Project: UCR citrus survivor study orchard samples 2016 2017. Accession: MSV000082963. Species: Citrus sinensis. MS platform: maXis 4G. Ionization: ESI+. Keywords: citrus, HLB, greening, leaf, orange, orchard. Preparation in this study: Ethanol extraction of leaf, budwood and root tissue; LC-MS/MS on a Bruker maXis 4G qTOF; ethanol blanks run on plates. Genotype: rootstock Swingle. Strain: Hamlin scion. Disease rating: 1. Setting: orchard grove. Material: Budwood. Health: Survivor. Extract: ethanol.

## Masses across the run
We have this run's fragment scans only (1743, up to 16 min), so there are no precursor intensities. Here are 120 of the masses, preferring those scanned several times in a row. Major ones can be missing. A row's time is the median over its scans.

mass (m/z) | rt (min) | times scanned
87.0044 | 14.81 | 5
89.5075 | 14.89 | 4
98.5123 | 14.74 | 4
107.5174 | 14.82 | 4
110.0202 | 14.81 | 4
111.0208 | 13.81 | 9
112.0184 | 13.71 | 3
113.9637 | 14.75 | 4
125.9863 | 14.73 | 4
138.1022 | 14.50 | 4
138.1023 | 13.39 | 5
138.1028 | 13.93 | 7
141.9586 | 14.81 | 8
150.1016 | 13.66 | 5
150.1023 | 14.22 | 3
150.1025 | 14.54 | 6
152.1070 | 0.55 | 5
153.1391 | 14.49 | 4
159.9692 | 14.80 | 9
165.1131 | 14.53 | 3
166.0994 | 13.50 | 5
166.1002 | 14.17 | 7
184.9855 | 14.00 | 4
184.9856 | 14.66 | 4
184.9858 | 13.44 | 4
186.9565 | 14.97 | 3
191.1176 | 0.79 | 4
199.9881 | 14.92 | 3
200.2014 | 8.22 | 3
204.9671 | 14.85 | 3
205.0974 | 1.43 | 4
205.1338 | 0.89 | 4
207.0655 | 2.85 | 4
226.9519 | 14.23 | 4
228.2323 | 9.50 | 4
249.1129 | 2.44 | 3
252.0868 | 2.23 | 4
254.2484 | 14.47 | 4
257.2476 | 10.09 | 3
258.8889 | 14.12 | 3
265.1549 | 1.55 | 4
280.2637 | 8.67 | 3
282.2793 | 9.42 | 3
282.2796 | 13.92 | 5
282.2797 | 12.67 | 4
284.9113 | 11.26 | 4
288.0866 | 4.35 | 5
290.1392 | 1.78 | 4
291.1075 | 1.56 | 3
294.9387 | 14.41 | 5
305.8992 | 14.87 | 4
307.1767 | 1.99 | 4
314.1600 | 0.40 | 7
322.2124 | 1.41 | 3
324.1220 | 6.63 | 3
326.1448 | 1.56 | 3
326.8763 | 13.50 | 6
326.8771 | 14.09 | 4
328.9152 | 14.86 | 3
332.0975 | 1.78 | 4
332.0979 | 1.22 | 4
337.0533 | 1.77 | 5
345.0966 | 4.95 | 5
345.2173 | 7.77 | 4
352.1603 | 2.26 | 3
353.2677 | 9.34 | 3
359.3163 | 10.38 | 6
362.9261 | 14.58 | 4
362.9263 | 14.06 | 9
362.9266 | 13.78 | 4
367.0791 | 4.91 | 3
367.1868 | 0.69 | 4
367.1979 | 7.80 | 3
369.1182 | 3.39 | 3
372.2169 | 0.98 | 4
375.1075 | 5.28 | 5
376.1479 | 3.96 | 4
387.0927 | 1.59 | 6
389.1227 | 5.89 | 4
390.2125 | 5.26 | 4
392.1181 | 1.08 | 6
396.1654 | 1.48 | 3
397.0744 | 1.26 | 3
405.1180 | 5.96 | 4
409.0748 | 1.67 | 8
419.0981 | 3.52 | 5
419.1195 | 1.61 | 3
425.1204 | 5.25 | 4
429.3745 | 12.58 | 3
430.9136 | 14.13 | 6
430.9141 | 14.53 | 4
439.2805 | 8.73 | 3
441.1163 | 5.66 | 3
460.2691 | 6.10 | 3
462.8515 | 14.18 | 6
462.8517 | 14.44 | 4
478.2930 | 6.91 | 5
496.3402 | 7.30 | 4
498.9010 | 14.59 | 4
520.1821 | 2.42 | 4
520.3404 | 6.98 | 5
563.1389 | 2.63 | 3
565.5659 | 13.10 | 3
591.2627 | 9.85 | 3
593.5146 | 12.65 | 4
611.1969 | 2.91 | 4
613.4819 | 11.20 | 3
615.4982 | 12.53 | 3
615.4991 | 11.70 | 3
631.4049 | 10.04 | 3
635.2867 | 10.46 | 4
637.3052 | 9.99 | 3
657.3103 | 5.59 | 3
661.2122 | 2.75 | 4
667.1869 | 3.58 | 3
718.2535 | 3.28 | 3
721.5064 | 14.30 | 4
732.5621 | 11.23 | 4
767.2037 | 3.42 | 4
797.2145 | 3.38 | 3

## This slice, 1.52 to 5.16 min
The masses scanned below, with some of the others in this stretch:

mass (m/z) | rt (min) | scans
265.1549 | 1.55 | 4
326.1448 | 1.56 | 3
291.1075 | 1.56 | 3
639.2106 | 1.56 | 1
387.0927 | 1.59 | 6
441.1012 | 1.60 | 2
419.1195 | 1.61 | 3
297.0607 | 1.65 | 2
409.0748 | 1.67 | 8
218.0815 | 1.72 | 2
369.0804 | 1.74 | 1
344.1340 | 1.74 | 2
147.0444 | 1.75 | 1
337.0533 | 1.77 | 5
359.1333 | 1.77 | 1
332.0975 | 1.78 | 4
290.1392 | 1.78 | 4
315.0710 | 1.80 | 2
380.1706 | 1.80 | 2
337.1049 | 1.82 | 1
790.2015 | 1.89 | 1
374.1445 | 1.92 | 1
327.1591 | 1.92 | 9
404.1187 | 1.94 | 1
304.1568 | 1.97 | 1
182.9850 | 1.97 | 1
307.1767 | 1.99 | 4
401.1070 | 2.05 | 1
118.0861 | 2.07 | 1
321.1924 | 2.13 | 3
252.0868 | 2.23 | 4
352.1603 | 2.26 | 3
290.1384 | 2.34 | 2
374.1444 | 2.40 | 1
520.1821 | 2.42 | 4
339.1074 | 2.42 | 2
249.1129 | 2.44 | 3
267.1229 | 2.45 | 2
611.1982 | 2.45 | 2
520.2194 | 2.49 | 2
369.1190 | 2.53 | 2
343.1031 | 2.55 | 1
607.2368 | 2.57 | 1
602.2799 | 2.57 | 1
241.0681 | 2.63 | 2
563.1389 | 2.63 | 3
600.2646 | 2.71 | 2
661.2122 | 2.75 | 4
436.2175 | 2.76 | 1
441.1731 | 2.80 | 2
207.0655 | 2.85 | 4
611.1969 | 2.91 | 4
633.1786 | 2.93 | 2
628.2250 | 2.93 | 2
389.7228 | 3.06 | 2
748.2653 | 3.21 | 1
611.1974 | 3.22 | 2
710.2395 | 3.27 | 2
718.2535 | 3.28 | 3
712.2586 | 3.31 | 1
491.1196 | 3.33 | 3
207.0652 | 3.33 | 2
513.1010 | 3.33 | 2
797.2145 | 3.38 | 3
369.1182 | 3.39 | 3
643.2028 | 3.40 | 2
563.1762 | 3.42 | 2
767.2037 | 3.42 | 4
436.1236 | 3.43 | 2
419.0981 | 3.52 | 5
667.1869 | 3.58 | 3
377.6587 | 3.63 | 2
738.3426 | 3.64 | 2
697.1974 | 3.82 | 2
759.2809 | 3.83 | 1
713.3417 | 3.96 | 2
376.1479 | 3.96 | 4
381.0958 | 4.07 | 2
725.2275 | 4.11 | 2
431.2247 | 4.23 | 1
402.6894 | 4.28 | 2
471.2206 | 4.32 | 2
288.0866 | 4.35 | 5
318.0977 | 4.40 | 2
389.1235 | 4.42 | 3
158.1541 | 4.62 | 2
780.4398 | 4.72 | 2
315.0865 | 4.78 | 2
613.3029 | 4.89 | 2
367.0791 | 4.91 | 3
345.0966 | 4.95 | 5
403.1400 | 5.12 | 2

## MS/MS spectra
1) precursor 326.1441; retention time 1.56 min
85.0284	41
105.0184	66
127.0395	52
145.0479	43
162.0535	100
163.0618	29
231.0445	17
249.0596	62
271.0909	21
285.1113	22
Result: The ion is C12H24NO9+. Estimated probability 0.99. Class: Organooxygen compounds.
Annotated peaks: 85.0284 = C4H5O2+; 105.0184 = C3H5O4+; 127.0395 = C6H7O3+; 145.0479 = C6H9O4+; 162.0535 = C9H8NO2+; 249.0596 = C9H13O8+

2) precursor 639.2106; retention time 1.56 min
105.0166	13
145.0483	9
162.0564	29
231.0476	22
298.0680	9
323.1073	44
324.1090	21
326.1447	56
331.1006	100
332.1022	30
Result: Ion C24H40NaO18+, likely [2M+Na]+ of C12H20O9; structure open. This ion alone may not settle the call. Estimated probability 0.92.
Annotated peaks: 105.0166 = C3H5O4+

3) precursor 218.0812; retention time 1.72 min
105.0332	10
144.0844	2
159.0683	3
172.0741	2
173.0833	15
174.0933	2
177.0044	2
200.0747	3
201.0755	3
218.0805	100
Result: Tentatively 2-(1-methyl-4-oxoquinolin-2-yl)acetic acid, Cn1c(CC(=O)O)cc(=O)c2ccccc21 (C12H11NO3, [M+H]+). Estimated probability 0.54.
Ranked candidates for C12H11NO3 [M+H]+: 2-(1-methyl-4-oxoquinolin-2-yl)acetic acid, Cn1c(CC(=O)O)cc(=O)c2ccccc21: 0.54; 2-(1-methyl-2-oxoquinolin-4-yl)acetic acid, Cn1c(=O)cc(CC(=O)O)c2ccccc21: 0.06; other: 0.40
Annotated peaks: 105.0332 = C7H5O+; 172.0741 = C11H10NO+ (loss of CH2O2); 218.0805 = C12H12NO3+ precursor

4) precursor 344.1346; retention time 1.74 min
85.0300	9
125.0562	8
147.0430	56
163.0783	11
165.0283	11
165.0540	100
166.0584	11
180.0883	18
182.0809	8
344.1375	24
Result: The ion is C15H22NO8+. Estimated probability 0.97.
Annotated peaks: 147.0430 = C9H7O2+; 165.0540 = C9H9O3+; 182.0809 = C9H12NO3+; 344.1375 = C15H22NO8+ precursor

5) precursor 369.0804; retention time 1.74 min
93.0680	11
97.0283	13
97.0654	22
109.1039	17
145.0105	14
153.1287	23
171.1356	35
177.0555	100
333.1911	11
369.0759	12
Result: Ion C16H17O10+, likely [M+H]+ of C16H16O10; structure open. This scan alone may not settle the call. Estimated probability 0.80.
Annotated peaks: 97.0283 = C5H5O2+; 97.0654 = C6H9O+; 177.0555 = C10H9O3+

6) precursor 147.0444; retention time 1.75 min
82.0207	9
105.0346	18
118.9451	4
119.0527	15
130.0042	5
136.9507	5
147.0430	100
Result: Tentative composition C9H7O2+. This scan alone may not settle the call.

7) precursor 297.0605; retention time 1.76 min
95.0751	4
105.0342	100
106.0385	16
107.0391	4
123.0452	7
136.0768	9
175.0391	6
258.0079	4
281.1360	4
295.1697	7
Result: Tentative composition C13H13O8+. This scan alone may not settle the call. Estimated probability 0.78.
Annotated peaks: 105.0342 = C7H5O+; 123.0452 = C7H7O2+; 175.0391 = C10H7O3+

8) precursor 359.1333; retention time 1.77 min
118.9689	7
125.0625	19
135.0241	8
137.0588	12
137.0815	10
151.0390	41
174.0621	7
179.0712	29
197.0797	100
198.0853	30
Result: Ion C16H23O9+, likely [M+H]+ of C16H22O9; structure open. Estimated probability 0.84.
Annotated peaks: 137.0588 = C8H9O2+; 137.0815 = C5H13O4+; 151.0390 = C8H7O3+; 179.0712 = C10H11O3+; 197.0797 = C10H13O4+

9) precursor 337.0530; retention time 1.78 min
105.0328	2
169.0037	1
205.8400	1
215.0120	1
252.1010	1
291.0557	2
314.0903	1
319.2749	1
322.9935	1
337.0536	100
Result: The ion is C13H14NaO9+. This ion alone may not settle the call.

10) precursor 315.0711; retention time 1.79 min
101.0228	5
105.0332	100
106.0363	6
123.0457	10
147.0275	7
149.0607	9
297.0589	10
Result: Tentatively 2-benzoyloxy-3,4,5-trihydroxyhexanedioic acid, O=C(OC(C(=O)O)C(O)C(O)C(O)C(=O)O)c1ccccc1 (C13H14O9, [M+H]+). Estimated probability 0.65.
Ranked candidates for C13H14O9 [M+H]+: 2-benzoyloxy-3,4,5-trihydroxyhexanedioic acid, O=C(OC(C(=O)O)C(O)C(O)C(O)C(=O)O)c1ccccc1: 0.65; other: 0.35
Annotated peaks: 101.0228 = C4H5O3+; 105.0332 = C7H5O+; 147.0275 = C5H7O5+; 149.0607 = C9H9O2+; 297.0589 = C13H13O8+ (loss of H2O)

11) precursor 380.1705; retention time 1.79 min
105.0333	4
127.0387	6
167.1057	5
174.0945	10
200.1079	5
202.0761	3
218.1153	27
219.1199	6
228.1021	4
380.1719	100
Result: Ion C19H26NO7+, likely [M+H]+ of C19H25NO7; structure open. This scan alone may not settle the call. Estimated probability 0.90.
Annotated peaks: 105.0333 = C7H5O+; 127.0387 = C6H7O3+; 167.1057 = C10H15O2+; 200.1079 = C13H14NO+; 228.1021 = C14H14NO2+; 380.1719 = C19H26NO7+ precursor

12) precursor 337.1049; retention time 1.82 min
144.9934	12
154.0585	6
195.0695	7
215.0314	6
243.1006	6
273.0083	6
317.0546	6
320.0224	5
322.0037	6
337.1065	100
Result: Tentative composition C18H18NaO5+. This scan alone may not settle the call.

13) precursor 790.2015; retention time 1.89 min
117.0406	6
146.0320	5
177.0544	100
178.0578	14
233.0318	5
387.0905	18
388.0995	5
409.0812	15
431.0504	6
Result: Likely O-Feruloylgalactaric acid, COc1cc(C=CC(=O)OC(C(=O)O)C(O)C(O)C(O)C(=O)O)ccc1O (C16H18O11, [2M+NH4]+). This ion alone may not settle the call. Estimated probability 0.79.
Annotated peaks: 177.0544 = C10H9O3+ feruloyl acylium; 387.0905 = C16H19O11+; 409.0812 = C11H21O16+

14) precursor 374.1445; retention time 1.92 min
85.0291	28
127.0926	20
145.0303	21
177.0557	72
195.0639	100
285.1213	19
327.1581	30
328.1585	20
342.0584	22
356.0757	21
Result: Tentative composition C16H24NO9+.

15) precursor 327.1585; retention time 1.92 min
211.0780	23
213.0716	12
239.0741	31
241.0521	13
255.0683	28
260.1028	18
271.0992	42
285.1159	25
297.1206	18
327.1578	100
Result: Tentative composition C20H23O4+. Much of the strong signal is not assigned to this ion.

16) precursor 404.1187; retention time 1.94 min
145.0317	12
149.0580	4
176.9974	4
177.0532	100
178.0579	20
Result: Elutes with scan 13, and the two masses fit one molecule, C16H18O11, as [2M+NH4]+ there and [M+NH4]+ here. Likely O-Feruloylgalactaric acid, COc1cc(C=CC(=O)OC(C(=O)O)C(O)C(O)C(O)C(=O)O)ccc1O (C16H18O11, [M+NH4]+). This ion alone may not settle the call. Estimated probability 0.79.
Annotated peaks: 177.0532 = C10H9O3+ feruloyl acylium

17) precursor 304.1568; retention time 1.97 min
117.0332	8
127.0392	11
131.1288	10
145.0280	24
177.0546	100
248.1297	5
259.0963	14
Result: The ion is C17H22NO4+. Estimated probability 0.99.
Annotated peaks: 117.0332 = C8H5O+; 127.0392 = C6H7O3+; 145.0280 = C9H5O2+; 177.0546 = C10H9O3+; 248.1297 = C14H18NO3+ (loss of C3H4O); 259.0963 = C15H15O4+ (loss of C2H7N)

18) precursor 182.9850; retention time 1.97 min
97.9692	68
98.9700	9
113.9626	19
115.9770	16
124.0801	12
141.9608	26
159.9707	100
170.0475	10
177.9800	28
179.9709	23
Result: Likely inorganic or metal-containing ion. Estimated probability 0.80.

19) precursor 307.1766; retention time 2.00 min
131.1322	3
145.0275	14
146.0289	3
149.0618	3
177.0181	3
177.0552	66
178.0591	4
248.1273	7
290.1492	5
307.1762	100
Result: Likely Feruloyl agmatine, COc1cc(C=CC(=O)NCCCCNC(=N)N)ccc1O (C15H22N4O3, [M+H]+). Estimated probability 0.83.
Ranked candidates for C15H22N4O3 [M+H]+: Feruloyl agmatine, COc1cc(C=CC(=O)NCCCCNC(=N)N)ccc1O: 0.83; other: 0.17
Annotated peaks: 145.0275 = C9H5O2+; 177.0552 = C10H9O3+ feruloyl acylium; 248.1273 = C14H18NO3+ from *CCCCNC(=O)C=Cc1ccc(O)c(OC)c1; 290.1492 = C15H20N3O3+ (loss of NH3); 307.1762 = C15H23N4O3+ precursor

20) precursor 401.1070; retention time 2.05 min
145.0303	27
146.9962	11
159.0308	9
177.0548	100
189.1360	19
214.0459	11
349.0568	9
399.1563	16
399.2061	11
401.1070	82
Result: Ion C17H21O11+, likely [M+H]+ of C17H20O11; structure open. This scan alone may not settle the call. Estimated probability 0.90.
Annotated peaks: 177.0548 = C10H9O3+; 349.0568 = C16H13O9+; 401.1070 = C17H21O11+ precursor

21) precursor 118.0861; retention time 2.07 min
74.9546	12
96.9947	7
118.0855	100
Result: The ion is C5H12NO2+. This scan alone may not settle the call.

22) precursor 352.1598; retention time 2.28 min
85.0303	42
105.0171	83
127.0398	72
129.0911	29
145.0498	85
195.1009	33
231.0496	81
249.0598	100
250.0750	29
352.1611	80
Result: Ion C14H26NO9+, likely [M+NH4]+ of C14H22O9; structure open. Estimated probability 0.95.
Ranked candidates for C14H22O9 [M+NH4]+: CC(C)=CCOC1OC(COC(=O)CC(=O)O)C(O)C(O)C1O (in silico): 0.08; C=CC(C)(C)OC1OC(COC(=O)CC(=O)O)C(O)C(O)C1O (in silico): 0.03; other: 0.89
Annotated peaks: 105.0171 = C3H5O4+; 127.0398 = C6H7O3+; 129.0911 = C7H13O2+; 145.0498 = C6H9O4+; 195.1009 = C11H15O3+; 249.0598 = C9H13O8+; 352.1611 = C14H26NO9+ precursor

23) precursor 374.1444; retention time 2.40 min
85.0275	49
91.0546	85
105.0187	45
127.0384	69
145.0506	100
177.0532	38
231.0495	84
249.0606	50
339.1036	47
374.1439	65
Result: The ion is C16H24NO9+. Estimated probability 1.00.
Annotated peaks: 85.0275 = C4H5O2+; 91.0546 = C7H7+; 105.0187 = C3H5O4+; 127.0384 = C6H7O3+; 145.0506 = C6H9O4+; 177.0532 = C10H9O3+; 231.0495 = C9H11O7+; 249.0606 = C9H13O8+; 374.1439 = C16H24NO9+ precursor

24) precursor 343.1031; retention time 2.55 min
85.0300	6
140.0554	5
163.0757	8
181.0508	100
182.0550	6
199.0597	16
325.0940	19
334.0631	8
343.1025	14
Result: The ion is C15H19O9+. Estimated probability 0.99.
Annotated peaks: 163.0757 = C10H11O2+; 181.0508 = C9H9O4+; 199.0597 = C9H11O5+; 325.0940 = C15H17O8+ (loss of H2O); 343.1025 = C15H19O9+ precursor

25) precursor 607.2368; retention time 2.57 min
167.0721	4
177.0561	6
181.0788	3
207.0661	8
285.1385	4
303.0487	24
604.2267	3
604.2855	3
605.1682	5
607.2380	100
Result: Ion C28H40NaO13+, likely [M+Na]+ of C28H40O13; structure open. This ion alone may not settle the call. Estimated probability 0.91.
Annotated peaks: 207.0661 = C11H11O4+; 607.2380 = C28H40NaO13+ precursor

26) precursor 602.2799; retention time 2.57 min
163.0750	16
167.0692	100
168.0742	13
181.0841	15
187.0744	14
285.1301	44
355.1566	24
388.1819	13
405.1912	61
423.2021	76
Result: Comes out with scan 25, and the two masses fit one molecule, C28H40O13, as [M+Na]+ there and [M+NH4]+ here. That would make the ion C28H44NO13+.
Annotated peaks: 163.0750 = C10H11O2+; 167.0692 = C9H11O3+; 181.0841 = C10H13O3+; 187.0744 = C12H11O2+; 355.1566 = C14H27O10+; 388.1819 = C14H30NO11+; 405.1912 = C22H29O7+; 423.2021 = C22H31O8+

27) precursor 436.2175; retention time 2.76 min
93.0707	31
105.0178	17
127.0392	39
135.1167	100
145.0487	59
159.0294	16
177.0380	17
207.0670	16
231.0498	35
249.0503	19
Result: Ion C19H34NO10+, likely [M+NH4]+ of C19H30O10; structure open. Estimated probability 0.98.
Ranked candidates for C19H30O10 [M+NH4]+: CC(C)C1=CC(OC2OC(COC(=O)CC(=O)O)C(O)C(O)C2O)C(C)(O)CC1: 0.15; other: 0.85
Annotated peaks: 93.0707 = C7H9+; 105.0178 = C3H5O4+; 127.0392 = C6H7O3+; 135.1167 = C10H15+; 145.0487 = C6H9O4+; 159.0294 = C6H7O5+; 177.0380 = C6H9O6+; 231.0498 = C9H11O7+

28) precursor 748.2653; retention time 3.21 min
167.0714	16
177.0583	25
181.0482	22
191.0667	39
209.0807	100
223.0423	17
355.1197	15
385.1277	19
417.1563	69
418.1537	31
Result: The ion is C32H46NO19+. Estimated probability 0.92.
Annotated peaks: 167.0714 = C9H11O3+; 181.0482 = C9H9O4+; 209.0807 = C11H13O4+; 385.1277 = C21H21O7+; 418.1537 = C14H28NO13+

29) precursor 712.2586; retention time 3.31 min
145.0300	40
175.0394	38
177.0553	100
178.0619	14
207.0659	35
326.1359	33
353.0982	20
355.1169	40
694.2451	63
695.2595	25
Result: Ion C36H42NO14+, likely [M+H]+ of C36H41NO14; structure open. Estimated probability 0.87. Class: Cinnamic acids and derivatives.
Annotated peaks: 175.0394 = C10H7O3+; 177.0553 = C10H9O3+; 207.0659 = C11H11O4+; 355.1169 = C20H19O6+; 694.2451 = C36H40NO13+ (loss of H2O)

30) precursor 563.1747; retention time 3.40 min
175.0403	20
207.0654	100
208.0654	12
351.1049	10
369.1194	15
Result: Ion C27H31O13+, likely [M+H]+ of C27H30O13; structure open. Estimated probability 0.97.
Annotated peaks: 175.0403 = C10H7O3+; 207.0654 = C11H11O4+; 351.1049 = C17H19O8+; 369.1194 = C17H21O9+

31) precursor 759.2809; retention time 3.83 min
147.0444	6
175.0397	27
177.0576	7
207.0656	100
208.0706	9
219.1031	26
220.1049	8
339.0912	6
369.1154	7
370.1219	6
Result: Ion C38H47O16+, likely [M+H]+ of C38H46O16; structure open. Estimated probability 0.93. Class: Lignan glycosides.
Ranked candidates for C38H46O16 [M+H]+: COc1cc(CC2COC(c3cc(OC)c(O)c(OC)c3)C2COC2OC(COC(=O)C=Cc3cc(OC)c(O)c(OC)c3)C(O)C(O)C2O)ccc1O (in silico): 0.14; other: 0.86
Annotated peaks: 147.0444 = C9H7O2+; 175.0397 = C10H7O3+; 207.0656 = C11H11O4+; 219.1031 = C13H15O3+; 339.0912 = C12H19O11+; 369.1154 = C17H21O9+

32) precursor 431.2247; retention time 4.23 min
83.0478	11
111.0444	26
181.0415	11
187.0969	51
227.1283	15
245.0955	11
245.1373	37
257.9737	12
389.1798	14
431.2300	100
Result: Tentative composition C21H35O9+. This scan alone may not settle the call.

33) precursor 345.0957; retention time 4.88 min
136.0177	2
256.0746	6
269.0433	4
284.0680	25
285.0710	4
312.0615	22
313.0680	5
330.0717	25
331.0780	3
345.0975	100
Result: Ion C18H17O7+, likely [M+H]+ of C18H16O7; structure open. Estimated probability 0.98.
Ranked candidates for C18H16O7 [M+H]+: Cirsilineol, COc1cc(-c2cc(=O)c3c(O)c(OC)c(OC)cc3o2)ccc1O: 0.50; Eupatorin, COc1ccc(-c2cc(=O)c3c(O)c(OC)c(OC)cc3o2)cc1O: 0.31; other: 0.19
Annotated peaks: 269.0433 = C15H9O5+ (loss of C3H8O2); 313.0680 = C17H13O6+ (loss of CH4O); 345.0975 = C18H17O7+ precursor

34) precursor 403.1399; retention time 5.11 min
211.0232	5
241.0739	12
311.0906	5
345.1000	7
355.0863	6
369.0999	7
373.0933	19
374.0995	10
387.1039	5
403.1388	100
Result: Ion C21H23O8+, likely [M+H]+ of C21H22O8; structure open. Estimated probability 0.98.
Ranked candidates for C21H22O8 [M+H]+: 2-(2,6-dimethoxyphenyl)-5,6,7,8-tetramethoxychromen-4-one, COc1cccc(OC)c1-c1cc(=O)c2c(OC)c(OC)c(OC)c(OC)c2o1: 0.07; Nobiletin, COc1ccc(-c2cc(=O)c3c(OC)c(OC)c(OC)c(OC)c3o2)cc1OC: 0.07; other: 0.86
Annotated peaks: 211.0232 = C9H7O6+; 311.0906 = C18H15O5+ (loss of C3H8O3); 373.0933 = C19H17O8+ (loss of C2H6); 387.1039 = C20H19O8+ (loss of CH4); 403.1388 = C21H23O8+ precursor

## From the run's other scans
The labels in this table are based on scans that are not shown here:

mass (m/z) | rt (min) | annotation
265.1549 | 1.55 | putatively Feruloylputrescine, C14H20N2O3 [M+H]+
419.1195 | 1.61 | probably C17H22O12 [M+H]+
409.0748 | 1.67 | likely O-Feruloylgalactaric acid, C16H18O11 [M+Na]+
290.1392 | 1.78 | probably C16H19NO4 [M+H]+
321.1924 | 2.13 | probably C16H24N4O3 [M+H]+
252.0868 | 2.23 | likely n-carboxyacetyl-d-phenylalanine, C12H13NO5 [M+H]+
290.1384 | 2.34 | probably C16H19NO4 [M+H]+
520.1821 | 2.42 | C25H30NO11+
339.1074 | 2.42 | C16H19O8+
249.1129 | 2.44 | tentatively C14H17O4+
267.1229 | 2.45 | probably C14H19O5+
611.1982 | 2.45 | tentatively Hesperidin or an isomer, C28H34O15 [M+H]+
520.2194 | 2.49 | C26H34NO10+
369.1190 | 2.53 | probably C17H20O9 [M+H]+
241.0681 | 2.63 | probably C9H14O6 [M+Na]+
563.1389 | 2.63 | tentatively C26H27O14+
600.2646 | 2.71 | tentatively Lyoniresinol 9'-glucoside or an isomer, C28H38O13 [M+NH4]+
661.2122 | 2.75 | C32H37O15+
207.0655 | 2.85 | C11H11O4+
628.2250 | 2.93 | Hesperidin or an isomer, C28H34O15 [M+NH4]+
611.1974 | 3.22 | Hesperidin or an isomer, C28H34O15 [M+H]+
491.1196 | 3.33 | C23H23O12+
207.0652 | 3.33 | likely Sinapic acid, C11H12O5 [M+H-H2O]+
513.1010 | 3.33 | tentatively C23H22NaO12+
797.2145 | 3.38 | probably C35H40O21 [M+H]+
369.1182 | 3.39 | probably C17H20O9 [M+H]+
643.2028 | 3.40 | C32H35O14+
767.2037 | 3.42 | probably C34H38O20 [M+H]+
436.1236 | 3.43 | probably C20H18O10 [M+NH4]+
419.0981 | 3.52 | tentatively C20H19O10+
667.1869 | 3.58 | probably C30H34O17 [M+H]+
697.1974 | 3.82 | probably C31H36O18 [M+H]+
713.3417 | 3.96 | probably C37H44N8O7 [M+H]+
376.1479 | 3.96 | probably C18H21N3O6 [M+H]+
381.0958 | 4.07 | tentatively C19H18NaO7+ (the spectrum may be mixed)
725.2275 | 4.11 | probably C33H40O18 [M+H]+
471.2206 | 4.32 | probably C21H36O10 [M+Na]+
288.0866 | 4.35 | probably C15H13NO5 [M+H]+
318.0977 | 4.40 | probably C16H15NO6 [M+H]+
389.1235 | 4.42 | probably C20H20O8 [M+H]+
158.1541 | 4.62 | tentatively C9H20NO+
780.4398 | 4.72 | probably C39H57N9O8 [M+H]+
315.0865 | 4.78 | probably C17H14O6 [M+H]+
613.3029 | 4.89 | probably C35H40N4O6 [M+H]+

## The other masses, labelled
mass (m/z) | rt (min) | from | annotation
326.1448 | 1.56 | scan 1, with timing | probably [M+NH4]+ of the molecule that gives 639.2106 (C12H20O9)
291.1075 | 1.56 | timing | probably [M+H-H2O]+ of the molecule that gives 639.2106 (C12H20O9)
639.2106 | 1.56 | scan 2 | probably C12H20O9 [2M+Na]+
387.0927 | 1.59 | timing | probably [M+H]+ of the molecule that gives 409.0748 (likely O-Feruloylgalactaric acid)
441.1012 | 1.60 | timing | probably [M+Na]+ of the molecule that gives 419.1195 (C17H22O12)
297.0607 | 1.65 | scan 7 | tentatively C13H13O8+
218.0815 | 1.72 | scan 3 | tentatively 2-(1-methyl-4-oxoquinolin-2-yl)acetic acid, C12H11NO3 [M+H]+
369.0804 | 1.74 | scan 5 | probably C16H16O10 [M+H]+
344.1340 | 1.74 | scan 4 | C15H22NO8+
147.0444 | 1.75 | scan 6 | tentatively C9H7O2+
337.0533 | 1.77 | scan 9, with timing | probably [M+Na]+ of the molecule that gives 315.0710 (C13H14O9)
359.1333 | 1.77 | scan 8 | probably C16H22O9 [M+H]+
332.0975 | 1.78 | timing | probably [M+NH4]+ of the molecule that gives 315.0710 (C13H14O9)
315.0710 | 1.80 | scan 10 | tentatively 2-benzoyloxy-3,4,5-trihydroxyhexanedioic acid, C13H14O9 [M+H]+
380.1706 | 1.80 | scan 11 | probably C19H25NO7 [M+H]+
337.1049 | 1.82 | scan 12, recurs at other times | tentatively C18H18NaO5+ (perhaps background, or a peak's tail)
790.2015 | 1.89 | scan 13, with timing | probably [2M+NH4]+ of the molecule that gives 404.1187 (likely O-Feruloylgalactaric acid)
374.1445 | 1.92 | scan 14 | tentatively C16H24NO9+
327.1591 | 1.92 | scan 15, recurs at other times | tentatively C20H23O4+ (the spectrum may be mixed) (perhaps background, or a peak's tail)
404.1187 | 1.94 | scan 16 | likely O-Feruloylgalactaric acid, C16H18O11 [M+NH4]+
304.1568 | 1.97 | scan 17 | C17H22NO4+
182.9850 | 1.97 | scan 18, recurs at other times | probably an inorganic or metal-containing ion (perhaps background, or a peak's tail)
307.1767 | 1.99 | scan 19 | likely Feruloyl agmatine, C15H22N4O3 [M+H]+
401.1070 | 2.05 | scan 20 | probably C17H20O11 [M+H]+
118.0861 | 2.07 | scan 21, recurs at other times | probably C5H12NO2+ (perhaps background, or a peak's tail)
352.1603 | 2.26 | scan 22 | probably C14H22O9 [M+NH4]+
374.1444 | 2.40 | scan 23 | C16H24NO9+
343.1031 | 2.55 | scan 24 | C15H19O9+
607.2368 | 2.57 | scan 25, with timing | probably [M+Na]+ of the molecule that gives 602.2799 (C28H40O13)
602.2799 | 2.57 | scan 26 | probably C28H40O13 [M+NH4]+
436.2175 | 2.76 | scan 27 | probably C19H30O10 [M+NH4]+
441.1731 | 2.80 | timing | probably [M+Na]+ of the molecule that gives 436.2175 (C19H30O10)
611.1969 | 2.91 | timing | probably [M+H]+ of the molecule that gives 628.2250 (Hesperidin or an isomer)
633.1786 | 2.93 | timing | probably [M+Na]+ of the molecule that gives 628.2250 (Hesperidin or an isomer)
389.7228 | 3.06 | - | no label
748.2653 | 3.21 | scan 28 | C32H46NO19+
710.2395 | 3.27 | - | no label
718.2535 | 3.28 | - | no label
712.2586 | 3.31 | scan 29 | probably C36H41NO14 [M+H]+
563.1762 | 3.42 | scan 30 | probably C27H30O13 [M+H]+
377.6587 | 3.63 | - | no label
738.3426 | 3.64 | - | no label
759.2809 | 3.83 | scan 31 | probably C38H46O16 [M+H]+
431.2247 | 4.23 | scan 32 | tentatively C21H35O9+
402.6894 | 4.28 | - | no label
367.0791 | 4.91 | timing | probably [M+Na]+ of the molecule that gives 345.0966 (C18H16O7)
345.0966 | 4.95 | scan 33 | probably C18H16O7 [M+H]+
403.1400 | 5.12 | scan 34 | probably C21H22O8 [M+H]+

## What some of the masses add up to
- At 1.56 min, 3 masses probably come from one molecule, C12H20O9: 639.2106 [2M+Na]+, 326.1448 [M+NH4]+ and 291.1075 [M+H-H2O]+.
- At 1.61 min, 2 masses probably come from one molecule, C17H22O12: 419.1195 [M+H]+ and 441.1012 [M+Na]+.
- At 1.67 min, 2 masses probably come from one molecule, likely O-Feruloylgalactaric acid (C16H18O11): 409.0748 [M+Na]+ and 387.0927 [M+H]+.
- At 1.80 min, 3 masses probably come from one molecule, tentatively 2-benzoyloxy-3,4,5-trihydroxyhexanedioic acid (C13H14O9): 315.0710 [M+H]+, 337.0533 [M+Na]+ and 332.0975 [M+NH4]+.
- At 1.94 min, 2 masses probably come from one molecule, likely O-Feruloylgalactaric acid (C16H18O11): 404.1187 [M+NH4]+ and 790.2015 [2M+NH4]+.
- At 2.57 min, 2 masses probably come from one molecule, C28H40O13: 602.2799 [M+NH4]+ and 607.2368 [M+Na]+.
- At 2.76 min, 2 masses probably come from one molecule, C19H30O10: 436.2175 [M+NH4]+ and 441.1731 [M+Na]+.
- At 2.93 min, 3 masses probably come from one molecule, Hesperidin or an isomer (C28H34O15): 628.2250 [M+NH4]+, 611.1969 [M+H]+ and 633.1786 [M+Na]+.
- At 4.95 min, 2 masses probably come from one molecule, C18H16O7: 345.0966 [M+H]+ and 367.0791 [M+Na]+.